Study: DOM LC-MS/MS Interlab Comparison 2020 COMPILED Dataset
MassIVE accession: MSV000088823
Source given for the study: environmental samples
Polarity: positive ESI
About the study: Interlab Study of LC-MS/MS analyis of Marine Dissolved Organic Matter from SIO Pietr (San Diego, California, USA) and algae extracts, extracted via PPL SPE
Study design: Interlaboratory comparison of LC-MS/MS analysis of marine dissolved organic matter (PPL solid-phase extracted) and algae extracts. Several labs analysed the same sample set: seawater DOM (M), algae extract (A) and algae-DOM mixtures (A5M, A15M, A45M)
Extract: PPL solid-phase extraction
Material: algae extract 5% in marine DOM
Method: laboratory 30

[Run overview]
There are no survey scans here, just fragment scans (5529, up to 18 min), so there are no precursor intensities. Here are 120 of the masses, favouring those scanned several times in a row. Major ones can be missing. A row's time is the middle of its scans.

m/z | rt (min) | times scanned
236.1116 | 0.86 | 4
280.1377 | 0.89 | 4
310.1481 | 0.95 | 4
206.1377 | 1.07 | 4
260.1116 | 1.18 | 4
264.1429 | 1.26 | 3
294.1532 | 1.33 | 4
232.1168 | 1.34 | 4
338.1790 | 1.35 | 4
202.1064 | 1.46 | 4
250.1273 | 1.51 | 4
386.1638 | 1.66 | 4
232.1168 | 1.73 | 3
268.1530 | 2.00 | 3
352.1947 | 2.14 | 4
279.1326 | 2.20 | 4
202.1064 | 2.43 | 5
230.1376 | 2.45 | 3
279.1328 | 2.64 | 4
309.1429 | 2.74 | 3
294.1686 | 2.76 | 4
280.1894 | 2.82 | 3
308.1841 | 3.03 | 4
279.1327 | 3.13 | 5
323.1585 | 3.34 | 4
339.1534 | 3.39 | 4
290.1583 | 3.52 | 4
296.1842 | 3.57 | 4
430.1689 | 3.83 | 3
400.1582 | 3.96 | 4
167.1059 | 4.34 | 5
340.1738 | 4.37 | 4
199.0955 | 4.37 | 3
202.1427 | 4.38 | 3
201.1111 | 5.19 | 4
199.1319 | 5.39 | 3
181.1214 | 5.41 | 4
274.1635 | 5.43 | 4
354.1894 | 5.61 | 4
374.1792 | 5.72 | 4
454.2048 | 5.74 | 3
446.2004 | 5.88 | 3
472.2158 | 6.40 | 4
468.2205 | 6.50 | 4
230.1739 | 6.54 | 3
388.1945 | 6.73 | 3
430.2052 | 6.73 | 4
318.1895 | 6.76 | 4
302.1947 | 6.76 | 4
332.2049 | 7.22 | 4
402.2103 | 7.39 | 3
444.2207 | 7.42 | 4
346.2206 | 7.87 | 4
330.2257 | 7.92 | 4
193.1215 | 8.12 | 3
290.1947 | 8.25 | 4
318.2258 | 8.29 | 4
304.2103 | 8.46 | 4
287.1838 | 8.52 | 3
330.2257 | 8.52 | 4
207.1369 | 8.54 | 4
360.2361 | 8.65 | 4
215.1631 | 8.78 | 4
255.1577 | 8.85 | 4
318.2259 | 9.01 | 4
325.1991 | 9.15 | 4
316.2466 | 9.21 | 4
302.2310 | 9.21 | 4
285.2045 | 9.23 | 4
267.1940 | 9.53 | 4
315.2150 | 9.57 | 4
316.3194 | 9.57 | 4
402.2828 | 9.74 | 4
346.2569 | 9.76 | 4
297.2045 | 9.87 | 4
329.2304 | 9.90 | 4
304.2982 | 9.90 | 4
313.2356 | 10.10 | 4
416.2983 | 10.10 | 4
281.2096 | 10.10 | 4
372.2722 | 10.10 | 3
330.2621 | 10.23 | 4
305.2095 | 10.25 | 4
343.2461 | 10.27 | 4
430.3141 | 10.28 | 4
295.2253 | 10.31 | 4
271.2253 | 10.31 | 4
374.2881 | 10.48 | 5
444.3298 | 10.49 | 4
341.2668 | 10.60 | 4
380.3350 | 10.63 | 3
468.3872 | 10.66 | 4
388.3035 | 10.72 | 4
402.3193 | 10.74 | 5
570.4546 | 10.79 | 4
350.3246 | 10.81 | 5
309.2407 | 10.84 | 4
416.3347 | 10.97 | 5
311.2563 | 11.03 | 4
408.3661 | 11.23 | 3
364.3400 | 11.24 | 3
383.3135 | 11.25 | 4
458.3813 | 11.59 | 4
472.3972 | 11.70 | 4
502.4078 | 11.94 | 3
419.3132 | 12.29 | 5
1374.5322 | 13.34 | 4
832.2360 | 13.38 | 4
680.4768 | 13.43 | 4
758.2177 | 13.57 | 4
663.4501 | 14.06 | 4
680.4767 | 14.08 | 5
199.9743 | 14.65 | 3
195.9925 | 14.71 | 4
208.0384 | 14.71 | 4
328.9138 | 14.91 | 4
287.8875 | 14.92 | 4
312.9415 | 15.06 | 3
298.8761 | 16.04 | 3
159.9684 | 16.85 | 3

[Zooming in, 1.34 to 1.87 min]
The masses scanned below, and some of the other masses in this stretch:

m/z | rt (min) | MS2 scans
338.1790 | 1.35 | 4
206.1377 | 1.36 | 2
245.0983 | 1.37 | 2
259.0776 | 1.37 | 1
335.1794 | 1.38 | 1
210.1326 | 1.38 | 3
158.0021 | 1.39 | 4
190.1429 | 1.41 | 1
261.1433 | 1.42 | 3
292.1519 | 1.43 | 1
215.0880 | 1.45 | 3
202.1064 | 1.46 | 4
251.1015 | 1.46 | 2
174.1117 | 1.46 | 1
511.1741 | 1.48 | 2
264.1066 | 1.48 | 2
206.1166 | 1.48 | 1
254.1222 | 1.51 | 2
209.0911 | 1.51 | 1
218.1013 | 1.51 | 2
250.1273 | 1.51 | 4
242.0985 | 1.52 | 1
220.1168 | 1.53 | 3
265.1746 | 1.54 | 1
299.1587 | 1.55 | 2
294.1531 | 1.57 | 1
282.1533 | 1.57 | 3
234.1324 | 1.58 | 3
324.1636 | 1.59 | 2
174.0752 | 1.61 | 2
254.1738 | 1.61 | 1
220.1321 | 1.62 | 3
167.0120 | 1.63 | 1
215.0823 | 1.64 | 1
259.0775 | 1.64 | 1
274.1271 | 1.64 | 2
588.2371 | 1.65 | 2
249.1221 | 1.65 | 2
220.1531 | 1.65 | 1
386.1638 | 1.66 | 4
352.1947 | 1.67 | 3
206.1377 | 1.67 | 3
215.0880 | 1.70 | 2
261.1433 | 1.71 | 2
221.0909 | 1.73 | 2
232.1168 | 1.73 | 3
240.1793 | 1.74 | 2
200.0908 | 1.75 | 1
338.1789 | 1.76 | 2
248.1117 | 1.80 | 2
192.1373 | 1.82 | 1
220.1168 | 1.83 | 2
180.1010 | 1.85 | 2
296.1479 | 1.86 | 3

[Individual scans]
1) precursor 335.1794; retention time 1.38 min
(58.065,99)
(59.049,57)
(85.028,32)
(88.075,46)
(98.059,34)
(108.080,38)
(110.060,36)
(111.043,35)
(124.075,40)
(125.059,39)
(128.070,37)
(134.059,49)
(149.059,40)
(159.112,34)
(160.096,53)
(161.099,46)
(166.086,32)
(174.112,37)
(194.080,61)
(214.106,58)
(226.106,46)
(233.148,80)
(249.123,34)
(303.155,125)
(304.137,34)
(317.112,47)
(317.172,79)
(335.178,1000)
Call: Tentative composition C14H27N2O7+. This ion alone may not settle the call. Confidence 0.76.
Peak formulas, by exact mass:
  m/z 58.065 C3H8N+
  m/z 59.049 C3H7O+
  m/z 85.028 C4H5O2+
  m/z 88.075 C4H10NO+
  m/z 98.059 C5H8NO+
  m/z 108.080 C7H10N+
  m/z 110.060 C6H8NO+
  m/z 111.043 C6H7O2+
  m/z 124.075 C7H10NO+
  m/z 125.059 C7H9O2+
  m/z 128.070 C6H10NO2+
  m/z 134.059 C8H8NO+
  m/z 149.059 C9H9O2+
  m/z 159.112 C7H15N2O2+
  m/z 160.096 C7H14NO3+
  m/z 166.086 C9H12NO2+
  m/z 174.112 C8H16NO3+
  m/z 214.106 C10H16NO4+
  m/z 226.106 C11H16NO4+
  m/z 233.148 C10H21N2O4+
  m/z 249.123 C13H17N2O3+
  m/z 304.137 C13H22NO7+ loss of CH5N
  m/z 335.178 C14H27N2O7+ precursor

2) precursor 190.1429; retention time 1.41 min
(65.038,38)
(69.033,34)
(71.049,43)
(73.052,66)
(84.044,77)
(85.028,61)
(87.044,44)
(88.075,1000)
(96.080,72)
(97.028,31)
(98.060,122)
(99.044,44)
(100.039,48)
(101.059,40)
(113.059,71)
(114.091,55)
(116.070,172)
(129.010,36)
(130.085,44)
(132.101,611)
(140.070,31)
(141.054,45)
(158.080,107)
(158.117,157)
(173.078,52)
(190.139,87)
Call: Ion C9H20NO3+, likely [M+H]+ of C9H19NO3; structure open. Confidence 0.84.
Ranked candidates for C9H19NO3 [M+H]+:
  4-(dimethylamino)-6-methoxy-2-methyloxan-3-ol, COC1CC(N(C)C)C(O)C(C)O1, p=13%
  none of these, p=87%
Peak formulas, by exact mass:
  m/z 71.049 C4H7O+
  m/z 84.044 C4H6NO+
  m/z 85.028 C4H5O2+
  m/z 87.044 C4H7O2+
  m/z 88.075 C4H10NO+
  m/z 96.080 C6H10N+
  m/z 98.060 C5H8NO+
  m/z 99.044 C5H7O2+
  m/z 100.039 C4H6NO2+
  m/z 101.059 C5H9O2+ loss of C4H11NO
  m/z 113.059 C6H9O2+
  m/z 114.091 C6H12NO+ loss of C3H8O2
  m/z 116.070 C5H10NO2+ loss of C4H10O
  m/z 130.085 C6H12NO2+ loss of C3H8O
  m/z 132.101 C6H14NO2+ loss of C3H6O
  m/z 158.117 C8H16NO2+ loss of CH4O

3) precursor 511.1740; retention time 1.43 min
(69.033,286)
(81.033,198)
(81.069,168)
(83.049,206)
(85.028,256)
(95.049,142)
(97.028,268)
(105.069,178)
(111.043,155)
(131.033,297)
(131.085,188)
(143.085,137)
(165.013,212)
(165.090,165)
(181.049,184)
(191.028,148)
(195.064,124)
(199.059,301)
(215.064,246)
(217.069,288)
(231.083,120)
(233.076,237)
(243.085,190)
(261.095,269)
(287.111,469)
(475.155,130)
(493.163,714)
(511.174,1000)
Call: Precursor loses H2O to 493.163. By mass alone: 165.090 C10H13O2+, 143.085 C11H11+, 131.085 C10H11+, 131.033 C5H7O4+, 111.043 C6H7O2+, 105.069 C8H9+, 97.028 C5H5O2+, 95.049 C6H7O+, 85.028 C4H5O2+, 83.049 C5H7O+, 81.069 C6H9+, 81.033 C5H5O+, 69.033 C4H5O+. No confident formula. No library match.

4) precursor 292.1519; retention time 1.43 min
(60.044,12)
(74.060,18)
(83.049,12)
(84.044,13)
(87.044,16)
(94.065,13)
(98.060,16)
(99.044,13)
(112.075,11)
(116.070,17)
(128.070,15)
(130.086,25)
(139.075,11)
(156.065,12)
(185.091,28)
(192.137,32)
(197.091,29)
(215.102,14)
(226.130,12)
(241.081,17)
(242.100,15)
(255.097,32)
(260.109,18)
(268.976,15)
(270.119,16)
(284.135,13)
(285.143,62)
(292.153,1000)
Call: Tentative composition C16H22NO4+. This scan alone may not settle the call. Confidence 0.69.
Peak formulas, by exact mass:
  m/z 60.044 C2H6NO+
  m/z 74.060 C3H8NO+
  m/z 83.049 C5H7O+
  m/z 84.044 C4H6NO+
  m/z 87.044 C4H7O2+
  m/z 94.065 C6H8N+
  m/z 98.060 C5H8NO+
  m/z 99.044 C5H7O2+
  m/z 112.075 C6H10NO+
  m/z 116.070 C5H10NO2+
  m/z 128.070 C6H10NO2+
  m/z 130.086 C6H12NO2+
  m/z 139.075 C8H11O2+
  m/z 156.065 C7H10NO3+
  m/z 192.137 C12H18NO+
  m/z 292.153 C16H22NO4+ precursor

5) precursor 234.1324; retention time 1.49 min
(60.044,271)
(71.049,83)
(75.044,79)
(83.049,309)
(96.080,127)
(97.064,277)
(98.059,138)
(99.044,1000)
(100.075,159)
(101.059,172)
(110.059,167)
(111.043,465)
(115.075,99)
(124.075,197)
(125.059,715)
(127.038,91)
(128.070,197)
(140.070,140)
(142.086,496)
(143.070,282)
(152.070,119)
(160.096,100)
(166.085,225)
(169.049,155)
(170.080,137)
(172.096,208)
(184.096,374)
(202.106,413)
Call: Tentatively N-(4-hydroxy-2,5-dimethoxy-6-methyloxan-3-yl)acetamide, COC1OC(C)C(OC)C(O)C1NC(C)=O or a related isomer (C10H19NO5, [M+H]+). Confidence 0.50. Likely class: Organooxygen compounds.
Peak formulas, by exact mass:
  m/z 60.044 C2H6NO+
  m/z 71.049 C4H7O+
  m/z 75.044 C3H7O2+
  m/z 83.049 C5H7O+
  m/z 96.080 C6H10N+
  m/z 97.064 C6H9O+
  m/z 98.059 C5H8NO+
  m/z 99.044 C5H7O2+
  m/z 100.075 C5H10NO+
  m/z 101.059 C5H9O2+
  m/z 110.059 C6H8NO+
  m/z 111.043 C6H7O2+
  m/z 115.075 C6H11O2+
  m/z 124.075 C7H10NO+
  m/z 125.059 C7H9O2+
  m/z 127.038 C6H7O3+
  m/z 128.070 C6H10NO2+
  m/z 140.070 C7H10NO2+
  m/z 142.086 C7H12NO2+ loss of C3H8O3
  m/z 143.070 C7H11O3+ loss of C3H9NO2
  m/z 152.070 C8H10NO2+
  m/z 160.096 C7H14NO3+ loss of C3H6O2
  m/z 166.085 C9H12NO2+
  m/z 170.080 C8H12NO3+
  m/z 172.096 C8H14NO3+ loss of C2H6O2
  m/z 184.096 C9H14NO3+
  m/z 202.106 C9H16NO4+ loss of CH4O

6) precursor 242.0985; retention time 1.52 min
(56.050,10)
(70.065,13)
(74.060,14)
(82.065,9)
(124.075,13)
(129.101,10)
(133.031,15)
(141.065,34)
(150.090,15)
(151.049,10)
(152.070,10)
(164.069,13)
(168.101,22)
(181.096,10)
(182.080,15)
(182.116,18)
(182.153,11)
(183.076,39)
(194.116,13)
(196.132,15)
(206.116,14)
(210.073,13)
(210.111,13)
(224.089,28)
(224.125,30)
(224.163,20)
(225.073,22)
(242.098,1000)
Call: Tentative composition C9H17NNaO5+. This scan alone may not settle the call.

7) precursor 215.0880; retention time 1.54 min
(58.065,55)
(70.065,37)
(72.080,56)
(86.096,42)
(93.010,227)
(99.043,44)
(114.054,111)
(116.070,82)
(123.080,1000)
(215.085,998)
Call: By mass alone: 72.080 C4H10N+. No confident formula. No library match.

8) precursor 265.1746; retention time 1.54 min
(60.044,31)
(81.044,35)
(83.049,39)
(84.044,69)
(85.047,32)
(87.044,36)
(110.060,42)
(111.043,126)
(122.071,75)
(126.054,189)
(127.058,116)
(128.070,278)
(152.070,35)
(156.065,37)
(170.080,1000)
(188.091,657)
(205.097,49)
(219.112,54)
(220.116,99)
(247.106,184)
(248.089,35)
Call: Ion C11H25N2O5+, likely [M+NH4]+ of C11H21NO5; structure open. Confidence 0.82.
Peak formulas, by exact mass:
  m/z 84.044 C4H6NO+
  m/z 110.060 C6H8NO+
  m/z 111.043 C6H7O2+
  m/z 126.054 C6H8NO2+
  m/z 128.070 C6H10NO2+
  m/z 170.080 C8H12NO3+
  m/z 188.091 C8H14NO4+
  m/z 220.116 C9H18NO5+ loss of C2H7N

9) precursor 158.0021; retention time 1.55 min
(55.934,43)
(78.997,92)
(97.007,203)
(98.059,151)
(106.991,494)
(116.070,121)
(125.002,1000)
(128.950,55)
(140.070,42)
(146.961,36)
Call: No confident formula. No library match.

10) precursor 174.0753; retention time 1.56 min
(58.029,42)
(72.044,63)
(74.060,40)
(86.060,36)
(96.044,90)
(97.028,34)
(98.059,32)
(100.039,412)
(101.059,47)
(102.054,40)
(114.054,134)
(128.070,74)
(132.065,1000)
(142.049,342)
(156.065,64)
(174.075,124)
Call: Ion C7H12NO4+, likely [M+H]+ of C7H11NO4; structure open. Confidence 0.90.
Peak formulas, by exact mass:
  m/z 58.029 C2H4NO+
  m/z 72.044 C3H6NO+
  m/z 74.060 C3H8NO+
  m/z 96.044 C5H6NO+ loss of C2H6O3
  m/z 100.039 C4H6NO2+ loss of C3H6O2
  m/z 101.059 C5H9O2+ loss of C2H3NO2
  m/z 102.054 C4H8NO2+ loss of C3H4O2
  m/z 114.054 C5H8NO2+ loss of C2H4O2
  m/z 128.070 C6H10NO2+ loss of CH2O2
  m/z 132.065 C5H10NO3+ loss of C2H2O
  m/z 142.049 C6H8NO3+ loss of CH4O
  m/z 156.065 C7H10NO3+ loss of H2O
  m/z 174.075 C7H12NO4+ precursor

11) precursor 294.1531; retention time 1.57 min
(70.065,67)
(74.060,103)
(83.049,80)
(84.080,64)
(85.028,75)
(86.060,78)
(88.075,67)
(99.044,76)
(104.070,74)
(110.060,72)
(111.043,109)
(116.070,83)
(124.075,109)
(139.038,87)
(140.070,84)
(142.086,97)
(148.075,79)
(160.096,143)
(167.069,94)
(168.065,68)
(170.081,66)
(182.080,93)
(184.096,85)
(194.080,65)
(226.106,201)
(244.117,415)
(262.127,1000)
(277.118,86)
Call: Ion C12H24NO7+, likely [M+H]+ of C12H23NO7; structure open. Confidence 0.90.
Peak formulas, by exact mass:
  m/z 70.065 C4H8N+
  m/z 74.060 C3H8NO+
  m/z 83.049 C5H7O+
  m/z 84.080 C5H10N+
  m/z 85.028 C4H5O2+
  m/z 86.060 C4H8NO+
  m/z 88.075 C4H10NO+
  m/z 99.044 C5H7O2+
  m/z 104.070 C4H10NO2+
  m/z 110.060 C6H8NO+
  m/z 111.043 C6H7O2+
  m/z 116.070 C5H10NO2+
  m/z 124.075 C7H10NO+
  m/z 139.038 C7H7O3+
  m/z 140.070 C7H10NO2+
  m/z 142.086 C7H12NO2+
  m/z 148.075 C9H10NO+
  m/z 160.096 C7H14NO3+
  m/z 167.069 C9H11O3+
  m/z 182.080 C9H12NO3+
  m/z 184.096 C9H14NO3+
  m/z 194.080 C10H12NO3+
  m/z 226.106 C11H16NO4+
  m/z 244.117 C11H18NO5+
  m/z 262.127 C11H20NO6+ loss of CH4O

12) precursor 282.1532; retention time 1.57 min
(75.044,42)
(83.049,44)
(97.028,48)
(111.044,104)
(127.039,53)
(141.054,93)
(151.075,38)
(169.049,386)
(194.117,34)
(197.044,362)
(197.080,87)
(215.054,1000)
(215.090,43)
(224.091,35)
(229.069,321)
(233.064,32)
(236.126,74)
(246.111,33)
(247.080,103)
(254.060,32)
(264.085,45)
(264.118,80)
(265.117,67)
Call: Tentative composition C11H24NO7+. This ion alone may not settle the call.

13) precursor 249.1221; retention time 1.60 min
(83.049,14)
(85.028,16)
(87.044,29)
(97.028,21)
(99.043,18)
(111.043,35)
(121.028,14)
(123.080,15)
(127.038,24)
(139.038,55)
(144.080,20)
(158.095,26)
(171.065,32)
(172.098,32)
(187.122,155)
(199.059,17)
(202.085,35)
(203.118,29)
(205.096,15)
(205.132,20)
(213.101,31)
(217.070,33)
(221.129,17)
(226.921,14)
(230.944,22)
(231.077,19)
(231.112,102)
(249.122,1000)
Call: Tentative composition C13H17N2O3+. This scan alone may not settle the call. Confidence 0.85.
Peak formulas, by exact mass:
  m/z 83.049 C5H7O+
  m/z 85.028 C4H5O2+
  m/z 87.044 C4H7O2+
  m/z 97.028 C5H5O2+
  m/z 99.043 C5H7O2+
  m/z 111.043 C6H7O2+
  m/z 121.028 C7H5O2+
  m/z 123.080 C8H11O+
  m/z 127.038 C6H7O3+
  m/z 139.038 C7H7O3+
  m/z 144.080 C10H10N+
  m/z 158.095 C11H12N+ loss of C2H5NO3
  m/z 172.098 C11H12N2+•
  m/z 187.122 C12H15N2+ loss of CH2O3
  m/z 202.085 C12H12NO2+ loss of CH5NO
  m/z 205.096 C11H13N2O2+ loss of C2H4O
  m/z 205.132 C12H17N2O+ loss of CO2
  m/z 213.101 C13H13N2O+ loss of 2 H2O
  m/z 231.112 C13H15N2O2+ loss of H2O
  m/z 249.122 C13H17N2O3+ precursor

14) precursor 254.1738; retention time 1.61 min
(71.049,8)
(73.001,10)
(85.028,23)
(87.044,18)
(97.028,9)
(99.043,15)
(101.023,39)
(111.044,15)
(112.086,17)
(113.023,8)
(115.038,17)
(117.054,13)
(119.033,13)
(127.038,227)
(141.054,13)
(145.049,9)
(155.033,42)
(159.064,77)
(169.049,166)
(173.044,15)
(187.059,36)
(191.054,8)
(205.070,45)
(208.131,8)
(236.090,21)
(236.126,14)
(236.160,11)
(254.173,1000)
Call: Tentative composition C14H24NO3+.

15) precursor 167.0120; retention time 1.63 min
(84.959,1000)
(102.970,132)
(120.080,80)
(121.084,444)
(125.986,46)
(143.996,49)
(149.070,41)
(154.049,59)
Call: Reads as inorganic or metal-containing ion. This scan alone may not settle the call. Confidence 0.78.

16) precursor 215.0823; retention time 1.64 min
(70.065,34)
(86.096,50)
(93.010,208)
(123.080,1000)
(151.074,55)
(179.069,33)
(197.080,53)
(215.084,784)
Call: By mass alone: 151.074 C9H11O2+, 123.080 C8H11O+. No confident formula. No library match.

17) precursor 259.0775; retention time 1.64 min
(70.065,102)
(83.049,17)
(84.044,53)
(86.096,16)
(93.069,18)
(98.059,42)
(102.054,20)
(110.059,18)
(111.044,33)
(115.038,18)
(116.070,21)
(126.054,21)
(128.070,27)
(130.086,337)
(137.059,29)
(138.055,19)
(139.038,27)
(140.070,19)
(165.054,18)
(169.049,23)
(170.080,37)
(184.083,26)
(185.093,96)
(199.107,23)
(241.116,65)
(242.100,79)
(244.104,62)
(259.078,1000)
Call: By mass alone: 140.070 C7H10NO2+, 126.054 C6H8NO2+, 116.070 C5H10NO2+, 115.038 C5H7O3+, 93.069 C7H9+. No confident formula. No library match.

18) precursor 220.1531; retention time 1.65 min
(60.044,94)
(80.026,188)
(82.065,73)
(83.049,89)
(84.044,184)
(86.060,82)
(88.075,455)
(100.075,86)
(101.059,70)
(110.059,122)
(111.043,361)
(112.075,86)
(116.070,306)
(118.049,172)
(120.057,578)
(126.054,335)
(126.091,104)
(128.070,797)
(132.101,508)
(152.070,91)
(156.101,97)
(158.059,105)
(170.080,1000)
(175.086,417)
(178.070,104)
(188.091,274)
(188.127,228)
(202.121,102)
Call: Ion C10H22NO4+, likely [M+H]+ of C10H21NO4; structure open. Confidence 0.84.
Peak formulas, by exact mass:
  m/z 60.044 C2H6NO+
  m/z 80.026 C5H4O+•
  m/z 82.065 C5H8N+
  m/z 83.049 C5H7O+
  m/z 84.044 C4H6NO+
  m/z 86.060 C4H8NO+
  m/z 88.075 C4H10NO+
  m/z 100.075 C5H10NO+
  m/z 101.059 C5H9O2+
  m/z 110.059 C6H8NO+
  m/z 111.043 C6H7O2+
  m/z 112.075 C6H10NO+
  m/z 116.070 C5H10NO2+
  m/z 118.049 C4H8NO3+
  m/z 120.057 C8H8O+•
  m/z 126.091 C7H12NO+
  m/z 132.101 C6H14NO2+ loss of C4H8O2
  m/z 156.101 C8H14NO2+
  m/z 188.127 C9H18NO3+ loss of CH4O

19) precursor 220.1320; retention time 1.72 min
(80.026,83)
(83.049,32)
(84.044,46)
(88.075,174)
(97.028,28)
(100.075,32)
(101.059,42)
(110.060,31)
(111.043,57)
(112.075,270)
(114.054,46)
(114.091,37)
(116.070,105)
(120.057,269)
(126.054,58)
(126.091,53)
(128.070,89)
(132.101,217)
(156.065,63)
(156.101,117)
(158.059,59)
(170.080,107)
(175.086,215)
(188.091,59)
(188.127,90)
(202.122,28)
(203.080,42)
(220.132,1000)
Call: Tentative composition C13H18NO2+. Confidence 0.89.
Peak formulas, by exact mass:
  m/z 80.026 C5H4O+•
  m/z 83.049 C5H7O+
  m/z 84.044 C4H6NO+
  m/z 88.075 C4H10NO+
  m/z 97.028 C5H5O2+
  m/z 100.075 C5H10NO+
  m/z 101.059 C5H9O2+
  m/z 110.060 C6H8NO+
  m/z 111.043 C6H7O2+
  m/z 112.075 C6H10NO+
  m/z 114.054 C5H8NO2+
  m/z 114.091 C6H12NO+
  m/z 116.070 C5H10NO2+
  m/z 120.057 C8H8O+•
  m/z 126.054 C6H8NO2+ loss of C7H10
  m/z 126.091 C7H12NO+ loss of C6H6O
  m/z 128.070 C6H10NO2+ loss of C7H8
  m/z 132.101 C6H14NO2+ loss of C7H4
  m/z 156.101 C8H14NO2+ loss of C5H4
  m/z 158.059 C10H8NO+
  m/z 202.122 C13H16NO+ loss of H2O
  m/z 220.132 C13H18NO2+ precursor

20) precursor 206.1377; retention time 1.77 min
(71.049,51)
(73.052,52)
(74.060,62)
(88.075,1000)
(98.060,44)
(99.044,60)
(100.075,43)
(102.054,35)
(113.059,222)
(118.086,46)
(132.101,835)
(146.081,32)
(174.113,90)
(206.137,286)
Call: Ion formula C9H20NO4+; adduct and structure open. Confidence 0.99.
Peak formulas, by exact mass:
  m/z 71.049 C4H7O+
  m/z 74.060 C3H8NO+
  m/z 88.075 C4H10NO+
  m/z 98.060 C5H8NO+
  m/z 99.044 C5H7O2+
  m/z 100.075 C5H10NO+
  m/z 113.059 C6H9O2+
  m/z 118.086 C5H12NO2+ loss of C4H8O2
  m/z 132.101 C6H14NO2+ loss of C3H6O2
  m/z 206.137 C9H20NO4+ precursor

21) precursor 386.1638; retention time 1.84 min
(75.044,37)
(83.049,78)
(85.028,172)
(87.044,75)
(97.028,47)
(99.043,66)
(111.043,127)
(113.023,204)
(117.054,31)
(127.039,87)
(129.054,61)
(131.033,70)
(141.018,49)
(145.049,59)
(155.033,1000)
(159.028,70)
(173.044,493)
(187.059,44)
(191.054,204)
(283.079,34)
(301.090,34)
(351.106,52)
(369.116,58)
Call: Ion C14H28NO11+, likely [M+NH4]+ of C14H24O11; structure open. Confidence 1.00. Likely class: Organooxygen compounds.
Peak formulas, by exact mass:
  m/z 83.049 C5H7O+
  m/z 85.028 C4H5O2+
  m/z 87.044 C4H7O2+
  m/z 97.028 C5H5O2+
  m/z 99.043 C5H7O2+
  m/z 111.043 C6H7O2+
  m/z 113.023 C5H5O3+
  m/z 127.039 C6H7O3+
  m/z 129.054 C6H9O3+
  m/z 131.033 C5H7O4+
  m/z 141.018 C6H5O4+
  m/z 145.049 C6H9O4+
  m/z 155.033 C7H7O4+
  m/z 159.028 C6H7O5+
  m/z 173.044 C7H9O5+
  m/z 187.059 C8H11O5+
  m/z 191.054 C7H11O6+

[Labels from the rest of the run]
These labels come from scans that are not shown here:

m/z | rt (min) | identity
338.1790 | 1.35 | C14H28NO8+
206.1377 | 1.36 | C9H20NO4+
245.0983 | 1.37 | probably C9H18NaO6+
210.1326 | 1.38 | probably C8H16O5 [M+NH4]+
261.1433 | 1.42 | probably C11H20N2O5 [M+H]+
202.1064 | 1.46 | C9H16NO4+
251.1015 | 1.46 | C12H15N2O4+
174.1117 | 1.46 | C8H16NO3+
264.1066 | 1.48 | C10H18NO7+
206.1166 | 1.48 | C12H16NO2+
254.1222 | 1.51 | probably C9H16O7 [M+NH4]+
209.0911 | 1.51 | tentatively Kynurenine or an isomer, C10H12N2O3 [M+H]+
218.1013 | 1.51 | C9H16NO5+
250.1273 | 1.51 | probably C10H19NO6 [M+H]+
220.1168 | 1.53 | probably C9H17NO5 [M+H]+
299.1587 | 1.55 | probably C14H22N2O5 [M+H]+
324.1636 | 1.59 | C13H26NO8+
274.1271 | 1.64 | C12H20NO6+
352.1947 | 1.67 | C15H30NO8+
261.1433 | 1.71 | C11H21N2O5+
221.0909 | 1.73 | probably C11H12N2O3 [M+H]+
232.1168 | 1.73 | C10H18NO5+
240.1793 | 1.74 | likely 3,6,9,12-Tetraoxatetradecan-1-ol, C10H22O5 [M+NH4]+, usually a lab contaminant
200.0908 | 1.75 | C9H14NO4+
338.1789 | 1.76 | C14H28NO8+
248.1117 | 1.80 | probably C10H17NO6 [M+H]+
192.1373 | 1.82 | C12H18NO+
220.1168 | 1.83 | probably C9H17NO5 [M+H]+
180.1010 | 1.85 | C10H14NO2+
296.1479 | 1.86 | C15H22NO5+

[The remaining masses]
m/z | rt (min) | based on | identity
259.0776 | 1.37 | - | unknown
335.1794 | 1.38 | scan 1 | tentatively C14H27N2O7+
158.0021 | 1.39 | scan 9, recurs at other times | unknown (perhaps background, or a peak's tail)
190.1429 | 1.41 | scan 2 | probably C9H19NO3 [M+H]+
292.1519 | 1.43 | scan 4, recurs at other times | tentatively C16H22NO4+ (perhaps background, or a peak's tail)
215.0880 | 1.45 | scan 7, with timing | probably [M+Na]+ of the molecule that gives 210.1326 (C8H16O5)
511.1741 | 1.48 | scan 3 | unknown
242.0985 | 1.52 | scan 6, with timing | probably [M+Na]+ of the molecule that gives 220.1168 (C9H17NO5)
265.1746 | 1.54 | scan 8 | probably C11H21NO5 [M+NH4]+
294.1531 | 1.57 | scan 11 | probably C12H23NO7 [M+H]+
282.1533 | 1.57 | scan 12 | tentatively C11H24NO7+
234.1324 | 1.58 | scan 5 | tentatively N-(4-hydroxy-2,5-dimethoxy-6-methyloxan-3-yl)acetamide or an isomer, C10H19NO5 [M+H]+
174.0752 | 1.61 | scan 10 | probably C7H11NO4 [M+H]+
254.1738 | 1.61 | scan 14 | tentatively C14H24NO3+
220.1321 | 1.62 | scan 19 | tentatively C13H18NO2+
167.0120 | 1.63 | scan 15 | probably an inorganic or metal-containing ion
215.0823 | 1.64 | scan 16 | unknown
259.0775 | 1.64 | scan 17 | unknown
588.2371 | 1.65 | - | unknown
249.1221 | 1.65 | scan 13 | tentatively C13H17N2O3+
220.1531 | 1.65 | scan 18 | probably C10H21NO4 [M+H]+
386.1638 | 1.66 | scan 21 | probably C14H24O11 [M+NH4]+
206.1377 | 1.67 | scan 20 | C9H20NO4+
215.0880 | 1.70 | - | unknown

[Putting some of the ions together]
- At 1.38 min, 2 masses probably come from one molecule, C8H16O5: 210.1326 [M+NH4]+ and 215.0880 [M+Na]+.
- At 1.53 min, 2 masses probably come from one molecule, C9H17NO5: 220.1168 [M+H]+ and 242.0985 [M+Na]+.